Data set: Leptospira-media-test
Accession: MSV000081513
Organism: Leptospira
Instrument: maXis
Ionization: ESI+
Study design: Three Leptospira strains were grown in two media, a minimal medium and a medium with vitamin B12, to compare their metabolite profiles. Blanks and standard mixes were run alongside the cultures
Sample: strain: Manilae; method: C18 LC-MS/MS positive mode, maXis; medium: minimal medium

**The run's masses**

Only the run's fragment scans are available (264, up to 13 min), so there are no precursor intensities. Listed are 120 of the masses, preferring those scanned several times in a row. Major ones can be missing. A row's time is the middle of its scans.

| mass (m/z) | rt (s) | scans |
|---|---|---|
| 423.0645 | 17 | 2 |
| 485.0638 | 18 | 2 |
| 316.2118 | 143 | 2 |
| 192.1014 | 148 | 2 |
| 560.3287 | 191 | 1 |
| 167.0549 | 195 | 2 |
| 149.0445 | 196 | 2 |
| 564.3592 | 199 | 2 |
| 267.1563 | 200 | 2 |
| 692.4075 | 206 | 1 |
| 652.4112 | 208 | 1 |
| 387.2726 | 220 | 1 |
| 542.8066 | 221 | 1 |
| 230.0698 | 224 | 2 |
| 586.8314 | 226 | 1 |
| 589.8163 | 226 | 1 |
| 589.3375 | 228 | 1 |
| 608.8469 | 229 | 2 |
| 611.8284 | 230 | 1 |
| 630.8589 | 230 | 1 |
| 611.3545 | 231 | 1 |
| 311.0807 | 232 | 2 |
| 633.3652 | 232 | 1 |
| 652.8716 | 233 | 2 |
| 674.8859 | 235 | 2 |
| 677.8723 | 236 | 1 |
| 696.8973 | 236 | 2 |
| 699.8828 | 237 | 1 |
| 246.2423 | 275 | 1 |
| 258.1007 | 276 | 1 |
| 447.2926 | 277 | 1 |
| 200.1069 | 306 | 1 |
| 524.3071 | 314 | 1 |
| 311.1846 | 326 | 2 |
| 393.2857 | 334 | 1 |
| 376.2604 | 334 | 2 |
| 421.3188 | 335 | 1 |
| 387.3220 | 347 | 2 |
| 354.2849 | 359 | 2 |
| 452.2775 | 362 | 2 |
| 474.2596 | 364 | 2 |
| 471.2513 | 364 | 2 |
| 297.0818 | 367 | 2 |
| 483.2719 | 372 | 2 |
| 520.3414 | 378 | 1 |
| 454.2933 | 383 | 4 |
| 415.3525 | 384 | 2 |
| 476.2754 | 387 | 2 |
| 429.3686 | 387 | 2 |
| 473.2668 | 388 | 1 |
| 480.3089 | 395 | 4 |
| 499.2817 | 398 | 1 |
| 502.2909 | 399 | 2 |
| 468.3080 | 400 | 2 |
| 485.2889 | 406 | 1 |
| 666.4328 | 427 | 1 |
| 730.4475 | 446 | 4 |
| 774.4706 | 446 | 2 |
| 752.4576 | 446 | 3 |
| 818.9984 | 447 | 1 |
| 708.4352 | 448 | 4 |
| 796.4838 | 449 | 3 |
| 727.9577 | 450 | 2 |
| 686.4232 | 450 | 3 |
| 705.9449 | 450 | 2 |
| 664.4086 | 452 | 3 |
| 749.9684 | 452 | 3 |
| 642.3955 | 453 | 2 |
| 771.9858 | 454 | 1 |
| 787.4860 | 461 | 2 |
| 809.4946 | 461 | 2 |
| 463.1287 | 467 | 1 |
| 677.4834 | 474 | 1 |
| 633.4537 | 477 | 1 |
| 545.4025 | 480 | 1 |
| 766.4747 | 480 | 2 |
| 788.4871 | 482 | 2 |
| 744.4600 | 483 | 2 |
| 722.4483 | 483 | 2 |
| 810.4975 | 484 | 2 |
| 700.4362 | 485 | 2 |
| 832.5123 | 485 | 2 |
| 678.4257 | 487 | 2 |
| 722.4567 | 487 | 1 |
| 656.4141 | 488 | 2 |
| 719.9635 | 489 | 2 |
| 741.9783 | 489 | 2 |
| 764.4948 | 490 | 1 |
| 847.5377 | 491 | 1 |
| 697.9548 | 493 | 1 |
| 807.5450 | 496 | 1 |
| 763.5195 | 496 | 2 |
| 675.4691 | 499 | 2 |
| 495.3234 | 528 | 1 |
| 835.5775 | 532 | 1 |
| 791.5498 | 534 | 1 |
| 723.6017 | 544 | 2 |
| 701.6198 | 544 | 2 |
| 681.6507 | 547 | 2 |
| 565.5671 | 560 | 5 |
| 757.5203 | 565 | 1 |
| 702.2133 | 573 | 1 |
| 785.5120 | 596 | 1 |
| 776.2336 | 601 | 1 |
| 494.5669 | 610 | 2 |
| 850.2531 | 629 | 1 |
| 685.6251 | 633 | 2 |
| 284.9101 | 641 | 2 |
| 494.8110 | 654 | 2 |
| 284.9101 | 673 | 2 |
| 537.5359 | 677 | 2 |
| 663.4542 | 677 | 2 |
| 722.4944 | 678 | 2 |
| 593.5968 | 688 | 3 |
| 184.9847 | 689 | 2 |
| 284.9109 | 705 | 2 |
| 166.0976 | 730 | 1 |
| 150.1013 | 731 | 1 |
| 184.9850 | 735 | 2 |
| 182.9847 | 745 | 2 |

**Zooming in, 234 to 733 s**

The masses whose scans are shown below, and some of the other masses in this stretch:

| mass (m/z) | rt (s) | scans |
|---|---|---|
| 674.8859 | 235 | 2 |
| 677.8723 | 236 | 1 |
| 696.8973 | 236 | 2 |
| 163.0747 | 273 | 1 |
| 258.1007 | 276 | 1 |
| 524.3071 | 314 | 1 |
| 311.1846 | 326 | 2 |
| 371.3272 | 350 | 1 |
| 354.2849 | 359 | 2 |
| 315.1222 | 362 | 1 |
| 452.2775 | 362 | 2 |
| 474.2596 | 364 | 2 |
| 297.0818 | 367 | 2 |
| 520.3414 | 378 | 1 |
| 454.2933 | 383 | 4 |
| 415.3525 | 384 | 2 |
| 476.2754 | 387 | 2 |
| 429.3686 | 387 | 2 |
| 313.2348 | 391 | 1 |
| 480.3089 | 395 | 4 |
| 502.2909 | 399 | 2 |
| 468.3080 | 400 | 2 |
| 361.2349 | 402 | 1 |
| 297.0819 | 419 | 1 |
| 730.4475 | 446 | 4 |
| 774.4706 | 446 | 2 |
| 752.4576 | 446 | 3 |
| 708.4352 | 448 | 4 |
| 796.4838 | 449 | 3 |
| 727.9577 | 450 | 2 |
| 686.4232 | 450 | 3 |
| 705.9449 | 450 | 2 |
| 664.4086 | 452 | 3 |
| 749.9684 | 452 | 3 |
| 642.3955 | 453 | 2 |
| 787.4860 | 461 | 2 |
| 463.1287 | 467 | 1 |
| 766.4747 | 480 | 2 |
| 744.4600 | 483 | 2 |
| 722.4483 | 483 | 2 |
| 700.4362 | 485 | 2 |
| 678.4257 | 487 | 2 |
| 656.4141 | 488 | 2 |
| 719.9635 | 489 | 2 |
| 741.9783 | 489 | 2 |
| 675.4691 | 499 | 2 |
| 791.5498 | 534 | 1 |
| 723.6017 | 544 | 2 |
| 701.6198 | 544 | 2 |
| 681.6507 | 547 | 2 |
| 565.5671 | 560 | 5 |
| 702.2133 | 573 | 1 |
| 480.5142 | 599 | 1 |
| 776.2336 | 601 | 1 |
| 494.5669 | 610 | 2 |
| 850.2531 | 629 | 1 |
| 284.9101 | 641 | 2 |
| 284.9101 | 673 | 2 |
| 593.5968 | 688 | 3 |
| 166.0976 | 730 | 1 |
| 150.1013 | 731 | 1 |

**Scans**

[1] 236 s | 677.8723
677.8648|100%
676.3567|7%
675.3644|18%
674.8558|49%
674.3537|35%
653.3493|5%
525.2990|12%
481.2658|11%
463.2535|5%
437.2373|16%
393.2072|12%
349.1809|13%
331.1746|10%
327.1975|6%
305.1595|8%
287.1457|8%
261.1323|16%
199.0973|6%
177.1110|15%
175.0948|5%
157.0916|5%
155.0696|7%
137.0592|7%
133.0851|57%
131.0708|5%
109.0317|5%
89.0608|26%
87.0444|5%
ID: Low-mass fragments fit 131.0708 C6H11O3+, 87.0444 C4H7O2+.

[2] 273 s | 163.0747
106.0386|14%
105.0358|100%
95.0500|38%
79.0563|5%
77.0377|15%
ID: Tentative composition C10H11O2+. A better scan would help confirm this. Much of the strong signal is not assigned to this ion.

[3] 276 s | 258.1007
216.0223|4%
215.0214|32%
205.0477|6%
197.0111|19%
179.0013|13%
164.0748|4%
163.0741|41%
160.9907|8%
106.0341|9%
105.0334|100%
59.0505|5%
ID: Probably not a sample metabolite as such: calcium adduct ion, CaC10H20NO4+.

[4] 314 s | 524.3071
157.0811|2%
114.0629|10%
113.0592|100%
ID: Composition C24H46NO11+; not identified further.
Peak formulas, by exact mass:
113.0592 = C6H9O2+
Structure candidates for C24H42O11 [M+NH4]+, most likely first:
C=C(C)C(=O)OCCOCCOCCOCCOCCOCCOCCOCCOC(=O)C(=C)C: 0.22
COCC(CC1OC(=O)C(C)C(O)C1C)OC1CC(O)C(OC2CC(OC)C(O)C(C)O2)C(C)O1: 0.03
other: 0.75

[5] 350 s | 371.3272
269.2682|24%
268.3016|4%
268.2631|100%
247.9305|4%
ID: Tentative composition C21H43N2O3+.
Peak formulas, by exact mass:
268.2631 = C17H34NO+

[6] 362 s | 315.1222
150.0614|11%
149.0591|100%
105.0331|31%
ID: [M+H]+ of C18H18O5, probably Diethylene glycol dibenzoate, O=C(OCCOCCOC(=O)c1ccccc1)c1ccccc1.
Peak formulas, by exact mass:
149.0591 = C9H9O2+ (*CCOC(=O)c1ccccc1)
105.0331 = C7H5O+ benzoyl
Structure candidates for C18H18O5 [M+H]+, most likely first:
Diethylene glycol dibenzoate, O=C(OCCOCCOC(=O)c1ccccc1)c1ccccc1: 0.84
other: 0.16

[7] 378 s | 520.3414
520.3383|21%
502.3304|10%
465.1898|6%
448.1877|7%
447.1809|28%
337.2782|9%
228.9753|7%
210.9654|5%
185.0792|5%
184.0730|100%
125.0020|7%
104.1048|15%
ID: A weak lead: LPC 18:2, C26H50NO7P, [M+H]+.
Peak formulas, by exact mass:
520.3383 = C26H51NO7P+ (precursor)
502.3304 = C26H49NO6P+ loss of H2O
184.0730 = C5H15NO4P+

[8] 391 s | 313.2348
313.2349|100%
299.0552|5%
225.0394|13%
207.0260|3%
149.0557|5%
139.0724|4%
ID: Likely siloxane background ion. A better scan would help confirm this.

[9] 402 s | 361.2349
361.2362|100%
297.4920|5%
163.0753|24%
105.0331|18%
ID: Tentative composition C20H34NaO4+. A better scan would help confirm this.
Peak formulas, by exact mass:
361.2362 = C20H34NaO4+ (precursor)
163.0753 = C10H11O2+
105.0331 = C7H5O+

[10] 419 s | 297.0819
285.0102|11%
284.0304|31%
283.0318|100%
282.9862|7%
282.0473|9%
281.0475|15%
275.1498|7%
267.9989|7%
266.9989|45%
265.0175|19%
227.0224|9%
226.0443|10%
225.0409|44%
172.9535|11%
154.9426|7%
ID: Likely siloxane background ion.

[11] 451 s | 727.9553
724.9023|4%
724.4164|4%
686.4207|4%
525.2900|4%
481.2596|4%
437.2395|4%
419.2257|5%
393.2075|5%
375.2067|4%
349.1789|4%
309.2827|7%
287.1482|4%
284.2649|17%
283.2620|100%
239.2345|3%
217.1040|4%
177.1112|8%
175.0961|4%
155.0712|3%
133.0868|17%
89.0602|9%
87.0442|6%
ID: Low-mass fragments fit 133.0868 C6H13O3+, 89.0602 C4H9O2+, 87.0442 C4H7O2+. Often a marker: 133.0868 (polyethylene glycol unit); isomers are possible.

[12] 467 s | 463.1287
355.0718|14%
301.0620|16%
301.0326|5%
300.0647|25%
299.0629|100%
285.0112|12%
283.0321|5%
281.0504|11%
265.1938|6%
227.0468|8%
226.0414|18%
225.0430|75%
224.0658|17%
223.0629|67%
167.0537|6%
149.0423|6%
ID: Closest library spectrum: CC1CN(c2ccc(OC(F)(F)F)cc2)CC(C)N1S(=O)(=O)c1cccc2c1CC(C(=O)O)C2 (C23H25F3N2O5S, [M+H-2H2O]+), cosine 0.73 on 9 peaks; too weak to name it.

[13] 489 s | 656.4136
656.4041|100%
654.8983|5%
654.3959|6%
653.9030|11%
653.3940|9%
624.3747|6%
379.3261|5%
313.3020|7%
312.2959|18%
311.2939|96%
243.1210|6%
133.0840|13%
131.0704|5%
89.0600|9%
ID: Low-mass fragments fit 131.0704 C6H11O3+, 89.0600 C4H9O2+.

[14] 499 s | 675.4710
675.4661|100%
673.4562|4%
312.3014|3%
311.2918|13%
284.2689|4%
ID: Tentative composition C34H68NaO11+. Another ion of the same compound would help confirm this.

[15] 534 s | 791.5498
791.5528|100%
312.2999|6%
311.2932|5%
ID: Composition C40H80NaO13+; not identified further. Another ion of the same compound would help confirm this.

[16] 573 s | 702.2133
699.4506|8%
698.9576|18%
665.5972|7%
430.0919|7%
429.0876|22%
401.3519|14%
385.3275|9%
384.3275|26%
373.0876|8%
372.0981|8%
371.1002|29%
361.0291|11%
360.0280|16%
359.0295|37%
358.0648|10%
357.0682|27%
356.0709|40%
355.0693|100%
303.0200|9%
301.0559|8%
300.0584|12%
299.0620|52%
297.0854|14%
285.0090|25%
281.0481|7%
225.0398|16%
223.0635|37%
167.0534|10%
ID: Likely siloxane background ion.

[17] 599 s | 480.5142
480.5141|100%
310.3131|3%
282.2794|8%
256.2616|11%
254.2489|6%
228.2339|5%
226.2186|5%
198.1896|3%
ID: Composition C32H66NO+; not identified further. A better scan would help confirm this.

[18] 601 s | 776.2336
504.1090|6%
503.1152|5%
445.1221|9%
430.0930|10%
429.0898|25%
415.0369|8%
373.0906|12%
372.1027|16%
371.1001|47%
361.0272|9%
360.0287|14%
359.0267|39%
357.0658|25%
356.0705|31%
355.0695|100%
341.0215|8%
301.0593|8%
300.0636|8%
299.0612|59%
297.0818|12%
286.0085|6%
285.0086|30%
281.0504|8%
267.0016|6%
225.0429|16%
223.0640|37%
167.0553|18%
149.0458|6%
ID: Likely siloxane background ion.

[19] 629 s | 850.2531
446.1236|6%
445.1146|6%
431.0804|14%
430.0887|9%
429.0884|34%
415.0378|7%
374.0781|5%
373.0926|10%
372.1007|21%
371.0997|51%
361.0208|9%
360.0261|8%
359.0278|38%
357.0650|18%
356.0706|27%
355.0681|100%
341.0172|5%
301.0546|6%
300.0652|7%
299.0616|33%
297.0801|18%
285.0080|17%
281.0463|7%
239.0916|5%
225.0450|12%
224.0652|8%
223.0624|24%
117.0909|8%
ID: Likely siloxane background ion.

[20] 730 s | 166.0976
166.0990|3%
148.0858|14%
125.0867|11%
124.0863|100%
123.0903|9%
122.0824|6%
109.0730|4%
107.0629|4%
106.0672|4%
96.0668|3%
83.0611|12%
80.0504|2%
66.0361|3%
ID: Likely formula C8H11N3O ([M+H]+, ion C8H12N3O+).
Peak formulas, by exact mass:
166.0990 = C8H12N3O+ (precursor)
148.0858 = C8H10N3+ loss of H2O
124.0863 = C6H10N3+ loss of C2H2O
83.0611 = C4H7N2+ loss of C4H5NO
Structure candidates for C8H11N3O [M+H]+, most likely first:
N-(2,5-dimethylpyrimidin-4-yl)acetamide, CC(=O)Nc1nc(C)ncc1C (in silico): 0.09
CC(=O)Nc1cnc(C)nc1C (in silico): 0.04
CC(=O)Nc1nc(C)cnc1C (in silico): 0.04
other: 0.83

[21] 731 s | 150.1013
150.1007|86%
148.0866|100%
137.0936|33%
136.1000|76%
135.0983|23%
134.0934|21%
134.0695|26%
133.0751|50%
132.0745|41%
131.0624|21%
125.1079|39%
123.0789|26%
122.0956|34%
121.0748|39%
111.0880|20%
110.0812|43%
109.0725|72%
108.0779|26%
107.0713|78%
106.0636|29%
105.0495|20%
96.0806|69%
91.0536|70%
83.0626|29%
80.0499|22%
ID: Mass differences fit NH3 to 133.0751. Low-mass fragments fit 148.0866 C8H10N3+, 133.0751 C8H9N2+, 122.0956 C8H12N+, 96.0806 C6H10N+, 91.0536 C7H7+, 80.0499 C5H6N+. Often a marker: 91.0536 (benzyl or tropylium); isomers are possible.

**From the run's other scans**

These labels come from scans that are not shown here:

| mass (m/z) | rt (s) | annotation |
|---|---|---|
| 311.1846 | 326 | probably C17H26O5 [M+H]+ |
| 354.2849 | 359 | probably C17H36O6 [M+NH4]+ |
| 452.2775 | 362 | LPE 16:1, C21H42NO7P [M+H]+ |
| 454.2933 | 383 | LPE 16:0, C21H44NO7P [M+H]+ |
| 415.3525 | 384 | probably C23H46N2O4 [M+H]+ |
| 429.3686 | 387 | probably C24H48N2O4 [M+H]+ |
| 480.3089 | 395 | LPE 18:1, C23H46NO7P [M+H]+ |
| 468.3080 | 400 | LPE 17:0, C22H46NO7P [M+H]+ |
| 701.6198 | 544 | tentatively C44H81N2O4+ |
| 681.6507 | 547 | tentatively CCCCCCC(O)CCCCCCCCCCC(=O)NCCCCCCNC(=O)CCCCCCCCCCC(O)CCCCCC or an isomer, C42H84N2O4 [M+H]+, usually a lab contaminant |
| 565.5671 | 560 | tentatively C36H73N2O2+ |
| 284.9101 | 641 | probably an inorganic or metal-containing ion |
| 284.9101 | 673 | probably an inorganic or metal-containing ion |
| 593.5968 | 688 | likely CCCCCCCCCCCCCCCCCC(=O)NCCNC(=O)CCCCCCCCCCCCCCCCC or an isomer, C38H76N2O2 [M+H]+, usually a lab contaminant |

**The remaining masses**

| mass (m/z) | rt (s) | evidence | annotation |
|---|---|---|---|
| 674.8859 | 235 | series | likely a PEG-type polymer or detergent, in a series 44.026 Da apart in neutral mass |
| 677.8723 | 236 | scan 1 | unassigned |
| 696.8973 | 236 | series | likely a PEG-type polymer or detergent, in a series 44.026 Da apart in neutral mass |
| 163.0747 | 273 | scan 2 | tentatively C10H11O2+ (the spectrum may be mixed) |
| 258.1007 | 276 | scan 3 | probably a calcium adduct ion |
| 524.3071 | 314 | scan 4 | C24H46NO11+ |
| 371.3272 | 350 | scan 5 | tentatively C21H43N2O3+ |
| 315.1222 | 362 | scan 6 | likely Diethylene glycol dibenzoate, C18H18O5 [M+H]+, usually a lab contaminant |
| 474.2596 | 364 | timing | probably [M+Na]+ of the molecule that gives 452.2775 (LPE 16:1) |
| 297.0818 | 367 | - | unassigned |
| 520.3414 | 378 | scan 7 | tentatively LPC 18:2, C26H50NO7P [M+H]+ |
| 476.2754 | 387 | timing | probably [M+Na]+ of the molecule that gives 454.2933 (LPE 16:0) |
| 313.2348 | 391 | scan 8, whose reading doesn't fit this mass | unassigned |
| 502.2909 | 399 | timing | probably [M+Na]+ of the molecule that gives 480.3089 (LPE 18:1) |
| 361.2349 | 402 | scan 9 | tentatively C20H34NaO4+ |
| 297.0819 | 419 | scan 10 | probably a siloxane background ion |
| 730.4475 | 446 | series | likely a PEG-type polymer or detergent, in a series 44.026 Da apart in neutral mass |
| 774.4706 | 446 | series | likely a PEG-type polymer or detergent, in a series 44.026 Da apart in neutral mass |
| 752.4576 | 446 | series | likely a PEG-type polymer or detergent, in a series 44.026 Da apart in neutral mass |
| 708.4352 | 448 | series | likely a PEG-type polymer or detergent, in a series 44.026 Da apart in neutral mass |
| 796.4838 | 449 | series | likely a PEG-type polymer or detergent, in a series 44.026 Da apart in neutral mass |
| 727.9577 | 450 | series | likely a PEG-type polymer or detergent, in a series 44.026 Da apart in neutral mass |
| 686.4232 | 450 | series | likely a PEG-type polymer or detergent, in a series 44.026 Da apart in neutral mass |
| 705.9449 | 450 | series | likely a PEG-type polymer or detergent, in a series 44.026 Da apart in neutral mass |
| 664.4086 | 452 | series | likely a PEG-type polymer or detergent, in a series 44.026 Da apart in neutral mass |
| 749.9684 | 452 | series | likely a PEG-type polymer or detergent, in a series 44.026 Da apart in neutral mass |
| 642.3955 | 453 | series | likely a PEG-type polymer or detergent, in a series 44.026 Da apart in neutral mass |
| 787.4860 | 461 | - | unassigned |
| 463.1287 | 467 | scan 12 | unassigned |
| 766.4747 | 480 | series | likely a PEG-type polymer or detergent, in a series 44.026 Da apart in neutral mass |
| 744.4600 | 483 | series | likely a PEG-type polymer or detergent, in a series 44.026 Da apart in neutral mass |
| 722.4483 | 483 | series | likely a PEG-type polymer or detergent, in a series 44.026 Da apart in neutral mass |
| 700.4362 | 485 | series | likely a PEG-type polymer or detergent, in a series 44.026 Da apart in neutral mass |
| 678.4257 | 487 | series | likely a PEG-type polymer or detergent, in a series 44.026 Da apart in neutral mass |
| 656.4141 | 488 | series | likely a PEG-type polymer or detergent, in a series 44.026 Da apart in neutral mass |
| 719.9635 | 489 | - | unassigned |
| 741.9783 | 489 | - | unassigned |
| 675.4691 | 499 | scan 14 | tentatively C34H68NaO11+ |
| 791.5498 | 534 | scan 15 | probably C40H80NaO13+ |
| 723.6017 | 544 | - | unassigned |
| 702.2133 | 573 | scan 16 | probably a siloxane background ion |
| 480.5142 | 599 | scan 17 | probably C32H66NO+ |
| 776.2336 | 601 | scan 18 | probably a siloxane background ion |
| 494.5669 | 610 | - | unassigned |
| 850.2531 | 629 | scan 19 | probably a siloxane background ion |
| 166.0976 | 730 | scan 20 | probably C8H11N3O [M+H]+ |
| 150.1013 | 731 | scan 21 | unassigned |

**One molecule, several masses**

- At 362 s, 2 masses probably come from one molecule, LPE 16:1 (C21H42NO7P): 452.2775 [M+H]+ and 474.2596 [M+Na]+.
- At 383 s, 2 masses probably come from one molecule, LPE 16:0 (C21H44NO7P): 454.2933 [M+H]+ and 476.2754 [M+Na]+.
- At 395 s, 2 masses probably come from one molecule, LPE 18:1 (C23H46NO7P): 480.3089 [M+H]+ and 502.2909 [M+Na]+.